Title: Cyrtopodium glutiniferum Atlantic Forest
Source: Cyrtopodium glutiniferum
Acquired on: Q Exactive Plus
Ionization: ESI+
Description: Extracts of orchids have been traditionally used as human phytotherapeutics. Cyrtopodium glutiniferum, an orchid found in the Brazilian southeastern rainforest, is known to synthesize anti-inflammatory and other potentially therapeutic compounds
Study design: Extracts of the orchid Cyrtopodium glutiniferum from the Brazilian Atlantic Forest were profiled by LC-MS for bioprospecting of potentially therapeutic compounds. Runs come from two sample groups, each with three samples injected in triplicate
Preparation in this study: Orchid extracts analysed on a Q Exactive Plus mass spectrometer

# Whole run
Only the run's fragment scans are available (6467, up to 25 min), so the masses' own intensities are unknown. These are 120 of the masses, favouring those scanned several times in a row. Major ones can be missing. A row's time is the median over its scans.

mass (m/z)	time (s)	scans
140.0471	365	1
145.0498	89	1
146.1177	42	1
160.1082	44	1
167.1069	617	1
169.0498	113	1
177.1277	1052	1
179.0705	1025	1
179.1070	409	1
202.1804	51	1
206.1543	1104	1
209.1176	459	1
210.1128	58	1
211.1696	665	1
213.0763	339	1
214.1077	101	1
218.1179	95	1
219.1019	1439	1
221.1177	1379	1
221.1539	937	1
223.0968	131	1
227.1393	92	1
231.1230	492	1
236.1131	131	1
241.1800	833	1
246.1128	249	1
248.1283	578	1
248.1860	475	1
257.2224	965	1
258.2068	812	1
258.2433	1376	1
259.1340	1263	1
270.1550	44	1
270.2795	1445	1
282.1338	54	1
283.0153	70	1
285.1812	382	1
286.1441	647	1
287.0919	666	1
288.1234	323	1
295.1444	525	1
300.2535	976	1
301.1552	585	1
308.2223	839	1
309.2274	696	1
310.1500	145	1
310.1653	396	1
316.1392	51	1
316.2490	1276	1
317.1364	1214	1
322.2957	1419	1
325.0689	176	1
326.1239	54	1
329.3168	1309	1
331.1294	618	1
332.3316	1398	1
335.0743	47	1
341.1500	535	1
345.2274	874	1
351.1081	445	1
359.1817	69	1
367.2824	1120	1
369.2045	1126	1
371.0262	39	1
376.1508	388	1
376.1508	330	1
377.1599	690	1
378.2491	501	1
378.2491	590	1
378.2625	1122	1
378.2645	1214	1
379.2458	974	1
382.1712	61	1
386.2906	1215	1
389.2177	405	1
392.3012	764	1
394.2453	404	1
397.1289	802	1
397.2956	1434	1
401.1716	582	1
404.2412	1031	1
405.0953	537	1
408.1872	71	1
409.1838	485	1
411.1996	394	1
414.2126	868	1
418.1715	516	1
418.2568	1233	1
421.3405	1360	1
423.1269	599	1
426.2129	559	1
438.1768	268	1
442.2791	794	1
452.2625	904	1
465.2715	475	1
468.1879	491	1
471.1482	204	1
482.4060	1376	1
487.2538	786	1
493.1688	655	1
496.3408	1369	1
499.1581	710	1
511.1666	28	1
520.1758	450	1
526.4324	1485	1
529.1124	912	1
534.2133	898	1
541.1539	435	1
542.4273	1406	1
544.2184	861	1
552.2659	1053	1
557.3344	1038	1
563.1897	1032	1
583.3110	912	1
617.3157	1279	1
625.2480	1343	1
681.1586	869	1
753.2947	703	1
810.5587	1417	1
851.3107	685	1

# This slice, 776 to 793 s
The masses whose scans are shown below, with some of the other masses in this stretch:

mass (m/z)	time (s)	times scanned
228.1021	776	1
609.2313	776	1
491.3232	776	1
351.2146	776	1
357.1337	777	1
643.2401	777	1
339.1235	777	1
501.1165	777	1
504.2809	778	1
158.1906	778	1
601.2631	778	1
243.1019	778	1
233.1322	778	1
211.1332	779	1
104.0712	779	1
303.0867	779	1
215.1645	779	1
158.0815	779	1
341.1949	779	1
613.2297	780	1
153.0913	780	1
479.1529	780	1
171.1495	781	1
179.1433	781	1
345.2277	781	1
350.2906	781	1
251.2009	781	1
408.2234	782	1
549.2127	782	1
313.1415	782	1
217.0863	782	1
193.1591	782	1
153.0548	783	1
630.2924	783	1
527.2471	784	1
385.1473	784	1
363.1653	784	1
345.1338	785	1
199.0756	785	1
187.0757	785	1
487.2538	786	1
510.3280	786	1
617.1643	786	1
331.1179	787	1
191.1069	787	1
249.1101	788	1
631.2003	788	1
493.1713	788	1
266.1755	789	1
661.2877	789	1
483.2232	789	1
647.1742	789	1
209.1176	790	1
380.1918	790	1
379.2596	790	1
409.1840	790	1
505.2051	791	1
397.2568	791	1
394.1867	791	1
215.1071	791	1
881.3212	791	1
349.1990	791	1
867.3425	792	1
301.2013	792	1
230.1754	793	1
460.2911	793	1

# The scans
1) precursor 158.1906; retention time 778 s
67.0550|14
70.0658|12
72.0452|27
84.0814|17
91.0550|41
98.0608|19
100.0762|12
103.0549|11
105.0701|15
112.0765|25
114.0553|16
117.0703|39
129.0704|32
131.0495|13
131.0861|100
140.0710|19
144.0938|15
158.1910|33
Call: Best ion formula, uncertain: C10H24N+. The call may need more than this one scan. Some main peaks are unassigned, so the spectrum may be mixed.

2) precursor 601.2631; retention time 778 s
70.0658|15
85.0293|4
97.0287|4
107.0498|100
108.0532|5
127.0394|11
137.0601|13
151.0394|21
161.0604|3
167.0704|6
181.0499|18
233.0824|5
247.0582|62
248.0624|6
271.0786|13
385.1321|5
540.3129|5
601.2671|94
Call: Low-mass fragments fit 151.0394 C8H7O3+, 127.0394 C6H7O3+, 107.0498 C7H7O+, 70.0658 C4H8N+. Often a marker: 70.0658 (proline immonium); isomers are possible.

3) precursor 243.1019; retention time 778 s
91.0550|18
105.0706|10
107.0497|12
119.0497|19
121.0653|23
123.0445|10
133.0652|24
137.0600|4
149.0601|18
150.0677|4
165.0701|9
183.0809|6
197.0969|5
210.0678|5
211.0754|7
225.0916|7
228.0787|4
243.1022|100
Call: [M+H]+ of C15H14O3; probably Pinostilbene, COc1cc(O)cc(C=Cc2ccc(O)cc2)c1 or a near isomer. Likely class: Stilbenes.
Possible structures for C15H14O3 [M+H]+ (probability):
- 0.22 Pinostilbene, COc1cc(O)cc(C=Cc2ccc(O)cc2)c1
- 0.11 3-[2-(2-hydroxyphenyl)ethenyl]-5-methoxyphenol, COc1cc(O)cc(C=Cc2ccccc2O)c1
- 0.05 Desoxyrhapontigenin, COc1ccc(C=Cc2cc(O)cc(O)c2)cc1
- 0.03 3-[(E)-2-(3-hydroxyphenyl)ethenyl]-5-methoxyphenol, COc1cc(O)cc(C=Cc2cccc(O)c2)c1
- 0.59 other
Peak formulas, by exact mass:
- 243.1022: C15H15O3+ precursor
- 228.0787: C14H12O3+•
- 225.0916: C15H13O2+
- 211.0754: C14H11O2+
- 210.0678: C14H10O2+•
- 197.0969: C14H13O+
- 183.0809: C13H11O+
- 165.0701: C13H9+
- 150.0677: C9H10O2+•
- 149.0601: C9H9O2+
- 137.0600: C8H9O2+
- 133.0652: C9H9O+
- 123.0445: C7H7O2+
- 121.0653: C8H9O+
- 119.0497: C8H7O+
- 107.0497: C7H7O+
- 105.0706: C8H9+
- 91.0550: C7H7+

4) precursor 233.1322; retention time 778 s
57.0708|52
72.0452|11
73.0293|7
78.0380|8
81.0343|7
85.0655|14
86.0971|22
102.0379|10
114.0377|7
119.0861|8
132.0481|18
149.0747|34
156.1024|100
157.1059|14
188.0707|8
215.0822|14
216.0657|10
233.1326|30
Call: C10H21N2O2S+; most likely C10H20N2O2S as [M+H]+. No structure assigned.
Possible structures for C10H20N2O2S [M+H]+ (probability):
- 0.10 CCC(C)C(=O)NCCC(=O)NCCS (in silico)
- 0.90 other
Peak formulas, by exact mass:
- 233.1326: C10H21N2O2S+ precursor
- 156.1024: C8H14NO2+
- 149.0747: C5H13N2OS+
- 132.0481: C5H10NOS+
- 119.0861: C9H11+
- 114.0377: C5H8NS+
- 102.0379: C4H8NS+
- 86.0971: C5H12N+
- 85.0655: C5H9O+
- 81.0343: C5H5O+
- 78.0380: C2H8NS+
- 73.0293: C3H5O2+
- 72.0452: C3H6NO+
- 57.0708: C4H9+

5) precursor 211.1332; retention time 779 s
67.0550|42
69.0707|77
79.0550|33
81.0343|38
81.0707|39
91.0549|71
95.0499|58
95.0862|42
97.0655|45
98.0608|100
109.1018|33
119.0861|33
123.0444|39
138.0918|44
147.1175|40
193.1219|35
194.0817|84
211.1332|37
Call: C12H19O3+; most likely C12H18O3 as [M+H]+. No structure assigned.
Peak formulas, by exact mass:
- 211.1332: C12H19O3+ precursor
- 147.1175: C11H15+
- 123.0444: C7H7O2+
- 119.0861: C9H11+
- 109.1018: C8H13+
- 97.0655: C6H9O+
- 95.0862: C7H11+
- 95.0499: C6H7O+
- 91.0549: C7H7+
- 81.0707: C6H9+
- 81.0343: C5H5O+
- 79.0550: C6H7+
- 69.0707: C5H9+
- 67.0550: C5H7+

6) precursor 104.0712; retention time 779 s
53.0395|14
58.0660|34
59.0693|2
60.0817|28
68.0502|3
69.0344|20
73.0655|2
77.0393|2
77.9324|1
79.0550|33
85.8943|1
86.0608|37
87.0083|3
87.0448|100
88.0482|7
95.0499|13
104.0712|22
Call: C4H10NO2+; most likely C4H9NO2 as [M+H]+. No structure assigned.
Possible structures for C4H9NO2 [M+H]+ (probability):
- 0.16 gamma-Aminobutyric acid, NCCCC(=O)O
- 0.84 other
Peak formulas, by exact mass:
- 104.0712: C4H10NO2+ precursor
- 87.0448: C4H7O2+
- 86.0608: C4H8NO+
- 69.0344: C4H5O+
- 60.0817: C3H10N+
- 58.0660: C3H8N+

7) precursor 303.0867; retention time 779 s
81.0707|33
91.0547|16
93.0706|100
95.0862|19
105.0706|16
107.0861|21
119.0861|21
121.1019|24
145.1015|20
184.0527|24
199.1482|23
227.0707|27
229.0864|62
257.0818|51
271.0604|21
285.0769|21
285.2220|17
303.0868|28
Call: C16H15O6+; most likely C16H14O6 as [M+H]+. No structure assigned.
Peak formulas, by exact mass:
- 303.0868: C16H15O6+ precursor
- 285.0769: C16H13O5+
- 257.0818: C15H13O4+
- 229.0864: C14H13O3+
- 227.0707: C14H11O3+
- 184.0527: C12H8O2+•
- 119.0861: C9H11+
- 107.0861: C8H11+
- 105.0706: C8H9+
- 93.0706: C7H9+
- 91.0547: C7H7+
- 81.0707: C6H9+

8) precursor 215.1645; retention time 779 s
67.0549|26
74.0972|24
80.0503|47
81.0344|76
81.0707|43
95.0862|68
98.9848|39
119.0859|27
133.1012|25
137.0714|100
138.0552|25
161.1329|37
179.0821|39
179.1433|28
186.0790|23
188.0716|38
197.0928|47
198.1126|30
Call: C12H23O3+; most likely C12H22O3 as [M+H]+. No structure assigned.

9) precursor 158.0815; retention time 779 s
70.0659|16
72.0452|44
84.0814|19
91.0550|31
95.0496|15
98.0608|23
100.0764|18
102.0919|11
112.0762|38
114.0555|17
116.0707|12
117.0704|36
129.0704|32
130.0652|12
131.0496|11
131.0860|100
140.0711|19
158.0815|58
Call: C7H12NO3+; most likely C7H11NO3 as [M+H]+. No structure assigned.

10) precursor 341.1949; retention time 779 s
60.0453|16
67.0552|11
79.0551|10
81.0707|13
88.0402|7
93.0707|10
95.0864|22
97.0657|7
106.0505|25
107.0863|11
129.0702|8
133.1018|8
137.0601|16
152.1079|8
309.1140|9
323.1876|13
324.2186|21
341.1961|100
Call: Best ion formula, uncertain: C16H30NaO6+. Another ion of the same compound would help confirm this.
Peak formulas, by exact mass:
- 341.1961: C16H30NaO6+ precursor
- 137.0601: C8H9O2+
- 133.1018: C10H13+
- 129.0702: C10H9+
- 107.0863: C8H11+
- 97.0657: C6H9O+
- 95.0864: C7H11+
- 93.0707: C7H9+
- 81.0707: C6H9+
- 79.0551: C6H7+
- 67.0552: C5H7+

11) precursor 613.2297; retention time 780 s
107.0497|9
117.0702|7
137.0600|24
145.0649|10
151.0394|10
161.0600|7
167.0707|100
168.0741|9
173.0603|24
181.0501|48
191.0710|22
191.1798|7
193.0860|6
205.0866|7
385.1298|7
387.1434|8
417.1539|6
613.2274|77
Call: Best ion formula, uncertain: C32H37O12+. Likely class: Furanoid lignans.
Peak formulas, by exact mass:
- 613.2274: C32H37O12+ precursor
- 385.1298: C21H21O7+
- 205.0866: C12H13O3+
- 193.0860: C11H13O3+
- 191.1798: C14H23+
- 191.0710: C11H11O3+
- 181.0501: C9H9O4+
- 173.0603: C11H9O2+
- 167.0707: C9H11O3+
- 161.0600: C10H9O2+
- 151.0394: C8H7O3+
- 145.0649: C10H9O+
- 137.0600: C8H9O2+
- 117.0702: C9H9+
- 107.0497: C7H7O+

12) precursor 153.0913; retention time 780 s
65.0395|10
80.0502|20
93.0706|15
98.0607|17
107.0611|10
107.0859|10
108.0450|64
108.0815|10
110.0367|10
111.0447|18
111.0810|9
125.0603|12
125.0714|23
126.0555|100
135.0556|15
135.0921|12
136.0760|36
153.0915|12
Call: C9H13O2+; most likely C9H12O2 as [M+H]+. No structure assigned. Some main peaks are unassigned, so the spectrum may be mixed.

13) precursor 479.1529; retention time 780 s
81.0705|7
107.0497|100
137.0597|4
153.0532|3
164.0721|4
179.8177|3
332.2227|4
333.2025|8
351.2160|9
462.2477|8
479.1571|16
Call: C21H28NaO11+; most likely C21H28O11 as [M+Na]+. No structure assigned. A better scan would help confirm this.
Peak formulas, by exact mass:
- 479.1571: C21H28NaO11+ precursor
- 137.0597: C8H9O2+
- 107.0497: C7H7O+
- 81.0705: C6H9+

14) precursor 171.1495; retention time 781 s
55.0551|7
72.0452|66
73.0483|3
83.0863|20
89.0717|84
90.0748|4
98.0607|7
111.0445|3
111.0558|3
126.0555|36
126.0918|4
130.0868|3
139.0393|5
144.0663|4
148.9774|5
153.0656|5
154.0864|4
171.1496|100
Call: C9H19N2O+; most likely C9H18N2O as [M+H]+. No structure assigned.
Possible structures for C9H18N2O [M+H]+ (probability):
- 0.20 3-Cyclohexyl-1,1-dimethylurea, CN(C)C(=O)NC1CCCCC1
- 0.80 other
Peak formulas, by exact mass:
- 171.1496: C9H19N2O+ precursor
- 126.0918: C7H12NO+
- 98.0607: C5H8NO+
- 89.0717: C3H9N2O+
- 83.0863: C6H11+
- 72.0452: C3H6NO+
- 55.0551: C4H7+

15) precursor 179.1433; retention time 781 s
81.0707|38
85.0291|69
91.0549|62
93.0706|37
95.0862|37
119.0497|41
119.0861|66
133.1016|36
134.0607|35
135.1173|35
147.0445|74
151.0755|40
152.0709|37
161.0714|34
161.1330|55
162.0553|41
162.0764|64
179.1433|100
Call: Precursor loses H2O to 161.1330, C2H6O to 133.1016. Low-mass fragments fit 161.1330 C12H17+, 135.1173 C10H15+, 133.1016 C10H13+, 119.0861 C9H11+, 95.0862 C7H11+, 93.0706 C7H9+, 91.0549 C7H7+, 81.0707 C6H9+. Often a marker: 91.0549 (benzyl or tropylium); isomers are possible.

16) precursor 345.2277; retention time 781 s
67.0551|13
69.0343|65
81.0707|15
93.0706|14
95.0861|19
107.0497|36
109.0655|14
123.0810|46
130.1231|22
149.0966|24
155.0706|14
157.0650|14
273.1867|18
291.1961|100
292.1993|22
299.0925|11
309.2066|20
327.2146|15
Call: C18H33O6+; most likely C18H32O6 as [M+H]+. No structure assigned.
Possible structures for C18H32O6 [M+H]+ (probability):
- 0.07 delta14-10-PhytoF, CCC(O)C=CC1OC(C(O)CCCCCCCC(=O)O)CC1O
- 0.06 FA 18:2+4O, CCC(O)C1CC(O)C(C=CC(O)CCCCCCCC(=O)O)O1
- 0.04 delta10-13-PhytoF, CCC1OC(C(O)C=CC(O)CCCCCCCC(=O)O)CC1O
- 0.04 delta14-9-PhytoF, CCC(O)C=CC(O)C1CC(O)C(CCCCCCCC(=O)O)O1
- 0.79 other
Peak formulas, by exact mass:
- 309.2066: C18H29O4+
- 291.1961: C18H27O3+
- 273.1867: C18H25O2+
- 157.0650: C11H9O+
- 155.0706: C8H11O3+
- 149.0966: C10H13O+
- 123.0810: C8H11O+
- 109.0655: C7H9O+
- 107.0497: C7H7O+
- 95.0861: C7H11+
- 93.0706: C7H9+
- 81.0707: C6H9+
- 69.0343: C4H5O+
- 67.0551: C5H7+

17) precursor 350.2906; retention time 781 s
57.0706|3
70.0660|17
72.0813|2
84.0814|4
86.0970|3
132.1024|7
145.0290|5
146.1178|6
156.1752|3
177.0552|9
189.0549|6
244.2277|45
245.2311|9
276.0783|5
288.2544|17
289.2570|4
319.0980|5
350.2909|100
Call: C18H40NO5+; most likely C18H39NO5 as [M+H]+. No structure assigned.
Possible structures for C18H39NO5 [M+H]+ (probability):
- 0.13 CCCCCCCCN(CCOCCO)CCOCCOCCO (in silico)
- 0.87 other
Peak formulas, by exact mass:
- 350.2909: C18H40NO5+ precursor
- 288.2544: C16H34NO3+
- 244.2277: C14H30NO2+
- 156.1752: C10H22N+
- 146.1178: C7H16NO2+
- 132.1024: C6H14NO2+
- 86.0970: C5H12N+
- 84.0814: C5H10N+
- 72.0813: C4H10N+
- 70.0660: C4H8N+
- 57.0706: C4H9+

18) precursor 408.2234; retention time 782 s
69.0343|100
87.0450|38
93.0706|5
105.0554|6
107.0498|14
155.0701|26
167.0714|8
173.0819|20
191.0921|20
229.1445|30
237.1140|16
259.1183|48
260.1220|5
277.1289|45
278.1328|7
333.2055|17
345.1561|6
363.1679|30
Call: Low-mass fragments fit 173.0819 C8H13O4+, 167.0714 C9H11O3+, 107.0498 C7H7O+, 105.0554 C4H9O3+, 93.0706 C7H9+.

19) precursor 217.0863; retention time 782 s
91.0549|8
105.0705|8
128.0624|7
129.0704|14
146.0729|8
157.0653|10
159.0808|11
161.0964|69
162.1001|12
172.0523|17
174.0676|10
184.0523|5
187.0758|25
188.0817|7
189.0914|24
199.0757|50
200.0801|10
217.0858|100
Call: Ion formula C13H13O3+; adduct and structure open.
Peak formulas, by exact mass:
- 217.0858: C13H13O3+ precursor
- 199.0757: C13H11O2+
- 189.0914: C12H13O2+
- 187.0758: C12H11O2+
- 174.0676: C11H10O2+•
- 172.0523: C11H8O2+•
- 161.0964: C11H13O+
- 159.0808: C11H11O+
- 157.0653: C11H9O+
- 146.0729: C10H10O+•
- 129.0704: C10H9+
- 128.0624: C10H8+•
- 105.0705: C8H9+
- 91.0549: C7H7+

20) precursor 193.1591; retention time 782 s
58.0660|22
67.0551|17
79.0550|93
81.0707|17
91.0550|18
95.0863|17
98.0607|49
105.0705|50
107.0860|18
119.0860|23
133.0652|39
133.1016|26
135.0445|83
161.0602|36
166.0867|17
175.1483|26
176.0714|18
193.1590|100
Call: Ion formula C13H21O+; adduct and structure open. May be an in-source fragment.
Peak formulas, by exact mass:
- 193.1590: C13H21O+ precursor
- 175.1483: C13H19+
- 133.1016: C10H13+
- 119.0860: C9H11+
- 107.0860: C8H11+
- 105.0705: C8H9+
- 95.0863: C7H11+
- 91.0550: C7H7+
- 81.0707: C6H9+
- 79.0550: C6H7+
- 67.0551: C5H7+

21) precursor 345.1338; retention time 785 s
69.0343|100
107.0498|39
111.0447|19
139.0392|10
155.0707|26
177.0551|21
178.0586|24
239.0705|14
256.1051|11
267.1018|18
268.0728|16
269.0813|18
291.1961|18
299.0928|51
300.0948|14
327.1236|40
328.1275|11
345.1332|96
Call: Ion formula C19H21O6+; adduct and structure open.
Peak formulas, by exact mass:
- 345.1332: C19H21O6+ precursor
- 327.1236: C19H19O5+
- 299.0928: C17H15O5+
- 269.0813: C16H13O4+
- 239.0705: C15H11O3+
- 177.0551: C10H9O3+
- 155.0707: C8H11O3+
- 139.0392: C7H7O3+
- 111.0447: C6H7O2+
- 107.0498: C7H7O+
- 69.0343: C4H5O+

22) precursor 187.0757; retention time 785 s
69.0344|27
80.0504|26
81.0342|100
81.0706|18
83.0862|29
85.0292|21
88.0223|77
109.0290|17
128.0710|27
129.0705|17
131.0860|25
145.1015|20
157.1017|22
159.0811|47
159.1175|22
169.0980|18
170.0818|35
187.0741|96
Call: Precursor loses CO to 159.0811, C6H6 to 109.0290. Low-mass fragments fit 131.0860 C10H11+, 129.0705 C10H9+, 109.0290 C6H5O2+, 85.0292 C4H5O2+, 81.0706 C6H9+, 81.0342 C5H5O+.

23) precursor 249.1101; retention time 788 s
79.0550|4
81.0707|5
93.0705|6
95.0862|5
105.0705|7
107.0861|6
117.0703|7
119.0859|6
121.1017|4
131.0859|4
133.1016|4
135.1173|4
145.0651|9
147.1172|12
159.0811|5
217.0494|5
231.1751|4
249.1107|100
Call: C12H18NaO4+; most likely C12H18O4 as [M+Na]+. No structure assigned. Another ion of the same compound would help confirm this.
Peak formulas, by exact mass:
- 249.1107: C12H18NaO4+ precursor
- 159.0811: C11H11O+
- 147.1172: C11H15+
- 145.0651: C10H9O+
- 135.1173: C10H15+
- 133.1016: C10H13+
- 131.0859: C10H11+
- 121.1017: C9H13+
- 119.0859: C9H11+
- 117.0703: C9H9+
- 107.0861: C8H11+
- 105.0705: C8H9+
- 95.0862: C7H11+
- 93.0705: C7H9+
- 81.0707: C6H9+
- 79.0550: C6H7+

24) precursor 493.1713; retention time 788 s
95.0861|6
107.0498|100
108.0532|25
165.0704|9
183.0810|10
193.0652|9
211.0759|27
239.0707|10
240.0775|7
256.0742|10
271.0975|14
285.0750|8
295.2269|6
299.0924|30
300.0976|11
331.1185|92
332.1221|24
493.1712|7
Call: Ion formula C24H29O11+; adduct and structure open.
Peak formulas, by exact mass:
- 493.1712: C24H29O11+ precursor
- 331.1185: C18H19O6+
- 299.0924: C17H15O5+
- 271.0975: C16H15O4+
- 256.0742: C15H12O4+•
- 239.0707: C15H11O3+
- 211.0759: C14H11O2+
- 193.0652: C14H9O+
- 183.0810: C13H11O+
- 165.0704: C13H9+
- 107.0498: C7H7O+
- 95.0861: C7H11+

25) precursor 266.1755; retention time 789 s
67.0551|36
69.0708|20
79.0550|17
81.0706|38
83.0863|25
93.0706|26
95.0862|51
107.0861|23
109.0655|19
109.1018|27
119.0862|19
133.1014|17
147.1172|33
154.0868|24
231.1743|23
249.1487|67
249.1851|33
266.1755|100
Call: Ion formula C15H24NO3+; adduct and structure open.
Peak formulas, by exact mass:
- 266.1755: C15H24NO3+ precursor
- 154.0868: C8H12NO2+
- 147.1172: C11H15+
- 133.1014: C10H13+
- 119.0862: C9H11+
- 109.1018: C8H13+
- 109.0655: C7H9O+
- 107.0861: C8H11+
- 95.0862: C7H11+
- 93.0706: C7H9+
- 83.0863: C6H11+
- 81.0706: C6H9+
- 79.0550: C6H7+
- 69.0708: C5H9+
- 67.0551: C5H7+

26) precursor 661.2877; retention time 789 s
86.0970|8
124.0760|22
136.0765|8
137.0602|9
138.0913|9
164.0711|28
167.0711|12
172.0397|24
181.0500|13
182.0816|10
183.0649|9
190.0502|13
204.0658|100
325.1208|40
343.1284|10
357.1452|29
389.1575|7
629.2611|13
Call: C35H41N4O9+; most likely C35H40N4O9 as [M+H]+. No structure assigned. Likely class: Tetrapyrroles and derivatives.
Peak formulas, by exact mass:
- 389.1575: C16H25N2O9+
- 357.1452: C19H21N2O5+
- 343.1284: C15H21NO8+•
- 325.1208: C18H17N2O4+
- 204.0658: C11H10NO3+
- 190.0502: C10H8NO3+
- 182.0816: C9H12NO3+
- 181.0500: C9H9O4+
- 172.0397: C10H6NO2+
- 167.0711: C9H11O3+
- 164.0711: C9H10NO2+
- 138.0913: C8H12NO+
- 137.0602: C8H9O2+
- 136.0765: C8H10NO+
- 124.0760: C7H10NO+
- 86.0970: C5H12N+

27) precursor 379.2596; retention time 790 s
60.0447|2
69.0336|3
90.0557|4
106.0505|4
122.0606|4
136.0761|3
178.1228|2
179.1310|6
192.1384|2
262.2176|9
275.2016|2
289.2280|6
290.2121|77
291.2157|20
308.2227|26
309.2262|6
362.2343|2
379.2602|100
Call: C21H35N2O4+; most likely C21H34N2O4 as [M+H]+. No structure assigned.
Peak formulas, by exact mass:
- 379.2602: C21H35N2O4+ precursor
- 308.2227: C18H30NO3+
- 290.2121: C18H28NO2+
- 289.2280: C18H29N2O+
- 262.2176: C17H28NO+
- 122.0606: C7H8NO+
- 106.0505: C3H8NO3+
- 90.0557: C3H8NO2+
- 69.0336: C4H5O+

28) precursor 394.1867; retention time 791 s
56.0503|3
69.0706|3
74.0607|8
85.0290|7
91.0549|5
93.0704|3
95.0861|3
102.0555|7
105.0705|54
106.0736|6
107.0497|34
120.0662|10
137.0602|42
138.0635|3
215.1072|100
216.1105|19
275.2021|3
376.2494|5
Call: C20H28NO7+; most likely C20H24O7 as [M+NH4]+. No structure assigned.
Possible structures for C20H24O7 [M+NH4]+ (probability):
- 0.14 OCC1OC(Oc2cc(O)cc(CCc3ccccc3)c2)C(O)C(O)C1O (in silico)
- 0.03 OCC1OC(Oc2ccc(CCc3ccccc3)c(O)c2)C(O)C(O)C1O
- 0.83 other
Peak formulas, by exact mass:
- 215.1072: C14H15O2+
- 137.0602: C8H9O2+
- 107.0497: C7H7O+
- 105.0705: C8H9+
- 91.0549: C7H7+
- 85.0290: C4H5O2+

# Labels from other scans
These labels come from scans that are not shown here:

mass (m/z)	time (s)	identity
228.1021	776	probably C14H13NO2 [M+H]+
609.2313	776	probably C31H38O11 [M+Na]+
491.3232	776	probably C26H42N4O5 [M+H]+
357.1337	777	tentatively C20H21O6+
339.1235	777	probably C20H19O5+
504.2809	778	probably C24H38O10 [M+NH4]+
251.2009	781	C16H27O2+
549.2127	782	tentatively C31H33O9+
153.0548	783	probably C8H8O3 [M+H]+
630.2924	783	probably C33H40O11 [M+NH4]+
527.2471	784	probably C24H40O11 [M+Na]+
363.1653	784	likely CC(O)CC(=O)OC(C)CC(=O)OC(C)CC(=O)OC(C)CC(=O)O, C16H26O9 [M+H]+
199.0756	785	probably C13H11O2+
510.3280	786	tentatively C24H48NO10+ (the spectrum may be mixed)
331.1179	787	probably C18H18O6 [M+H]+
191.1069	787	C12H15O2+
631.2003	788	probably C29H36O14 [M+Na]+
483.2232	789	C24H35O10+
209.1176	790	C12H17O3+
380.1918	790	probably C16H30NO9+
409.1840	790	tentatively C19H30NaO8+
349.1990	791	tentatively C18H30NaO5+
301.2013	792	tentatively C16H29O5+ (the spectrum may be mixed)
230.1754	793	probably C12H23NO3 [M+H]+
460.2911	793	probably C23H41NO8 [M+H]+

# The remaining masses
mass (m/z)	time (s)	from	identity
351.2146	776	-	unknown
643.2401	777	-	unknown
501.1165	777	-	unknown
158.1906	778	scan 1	tentatively C10H24N+ (the spectrum may be mixed)
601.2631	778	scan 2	unknown
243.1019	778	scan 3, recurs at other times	likely Pinostilbene or an isomer, C15H14O3 [M+H]+ (perhaps background, or a peak's tail)
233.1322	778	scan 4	probably C10H20N2O2S [M+H]+
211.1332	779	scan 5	probably C12H18O3 [M+H]+
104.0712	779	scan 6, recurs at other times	probably C4H9NO2 [M+H]+ (perhaps background, or a peak's tail)
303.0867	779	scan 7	probably C16H14O6 [M+H]+
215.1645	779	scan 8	probably C12H22O3 [M+H]+
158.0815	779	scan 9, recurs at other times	probably C7H11NO3 [M+H]+ (perhaps background, or a peak's tail)
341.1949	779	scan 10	tentatively C16H30NaO6+
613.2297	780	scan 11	tentatively C32H37O12+
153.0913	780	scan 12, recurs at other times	probably C9H12O2 [M+H]+ (the spectrum may be mixed) (perhaps background, or a peak's tail)
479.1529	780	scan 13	probably C21H28O11 [M+Na]+
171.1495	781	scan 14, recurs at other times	probably C9H18N2O [M+H]+ (perhaps background, or a peak's tail)
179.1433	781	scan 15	unknown
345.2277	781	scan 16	probably C18H32O6 [M+H]+
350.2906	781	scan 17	probably C18H39NO5 [M+H]+
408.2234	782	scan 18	unknown
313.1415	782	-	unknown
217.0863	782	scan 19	C13H13O3+
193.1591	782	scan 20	C13H21O+
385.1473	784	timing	probably [M+Na]+ of the molecule that gives 363.1653 (C16H26O9)
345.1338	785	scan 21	C19H21O6+
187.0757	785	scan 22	unknown
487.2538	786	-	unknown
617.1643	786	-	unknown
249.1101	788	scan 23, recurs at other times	probably C12H18O4 [M+Na]+ (perhaps background, or a peak's tail)
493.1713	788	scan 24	C24H29O11+
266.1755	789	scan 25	C15H24NO3+
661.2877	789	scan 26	probably C35H40N4O9 [M+H]+
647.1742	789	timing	probably [M+K]+ of the molecule that gives 631.2003 (C29H36O14)
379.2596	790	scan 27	probably C21H34N2O4 [M+H]+
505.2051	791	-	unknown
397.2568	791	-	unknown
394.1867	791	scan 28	probably C20H24O7 [M+NH4]+
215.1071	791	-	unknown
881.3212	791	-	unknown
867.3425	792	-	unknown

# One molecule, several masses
- At 784 s, 2 masses probably come from one molecule, likely CC(O)CC(=O)OC(C)CC(=O)OC(C)CC(=O)OC(C)CC(=O)O (C16H26O9): 363.1653 [M+H]+ and 385.1473 [M+Na]+.
- At 788 s, 2 masses probably come from one molecule, C29H36O14: 631.2003 [M+Na]+ and 647.1742 [M+K]+.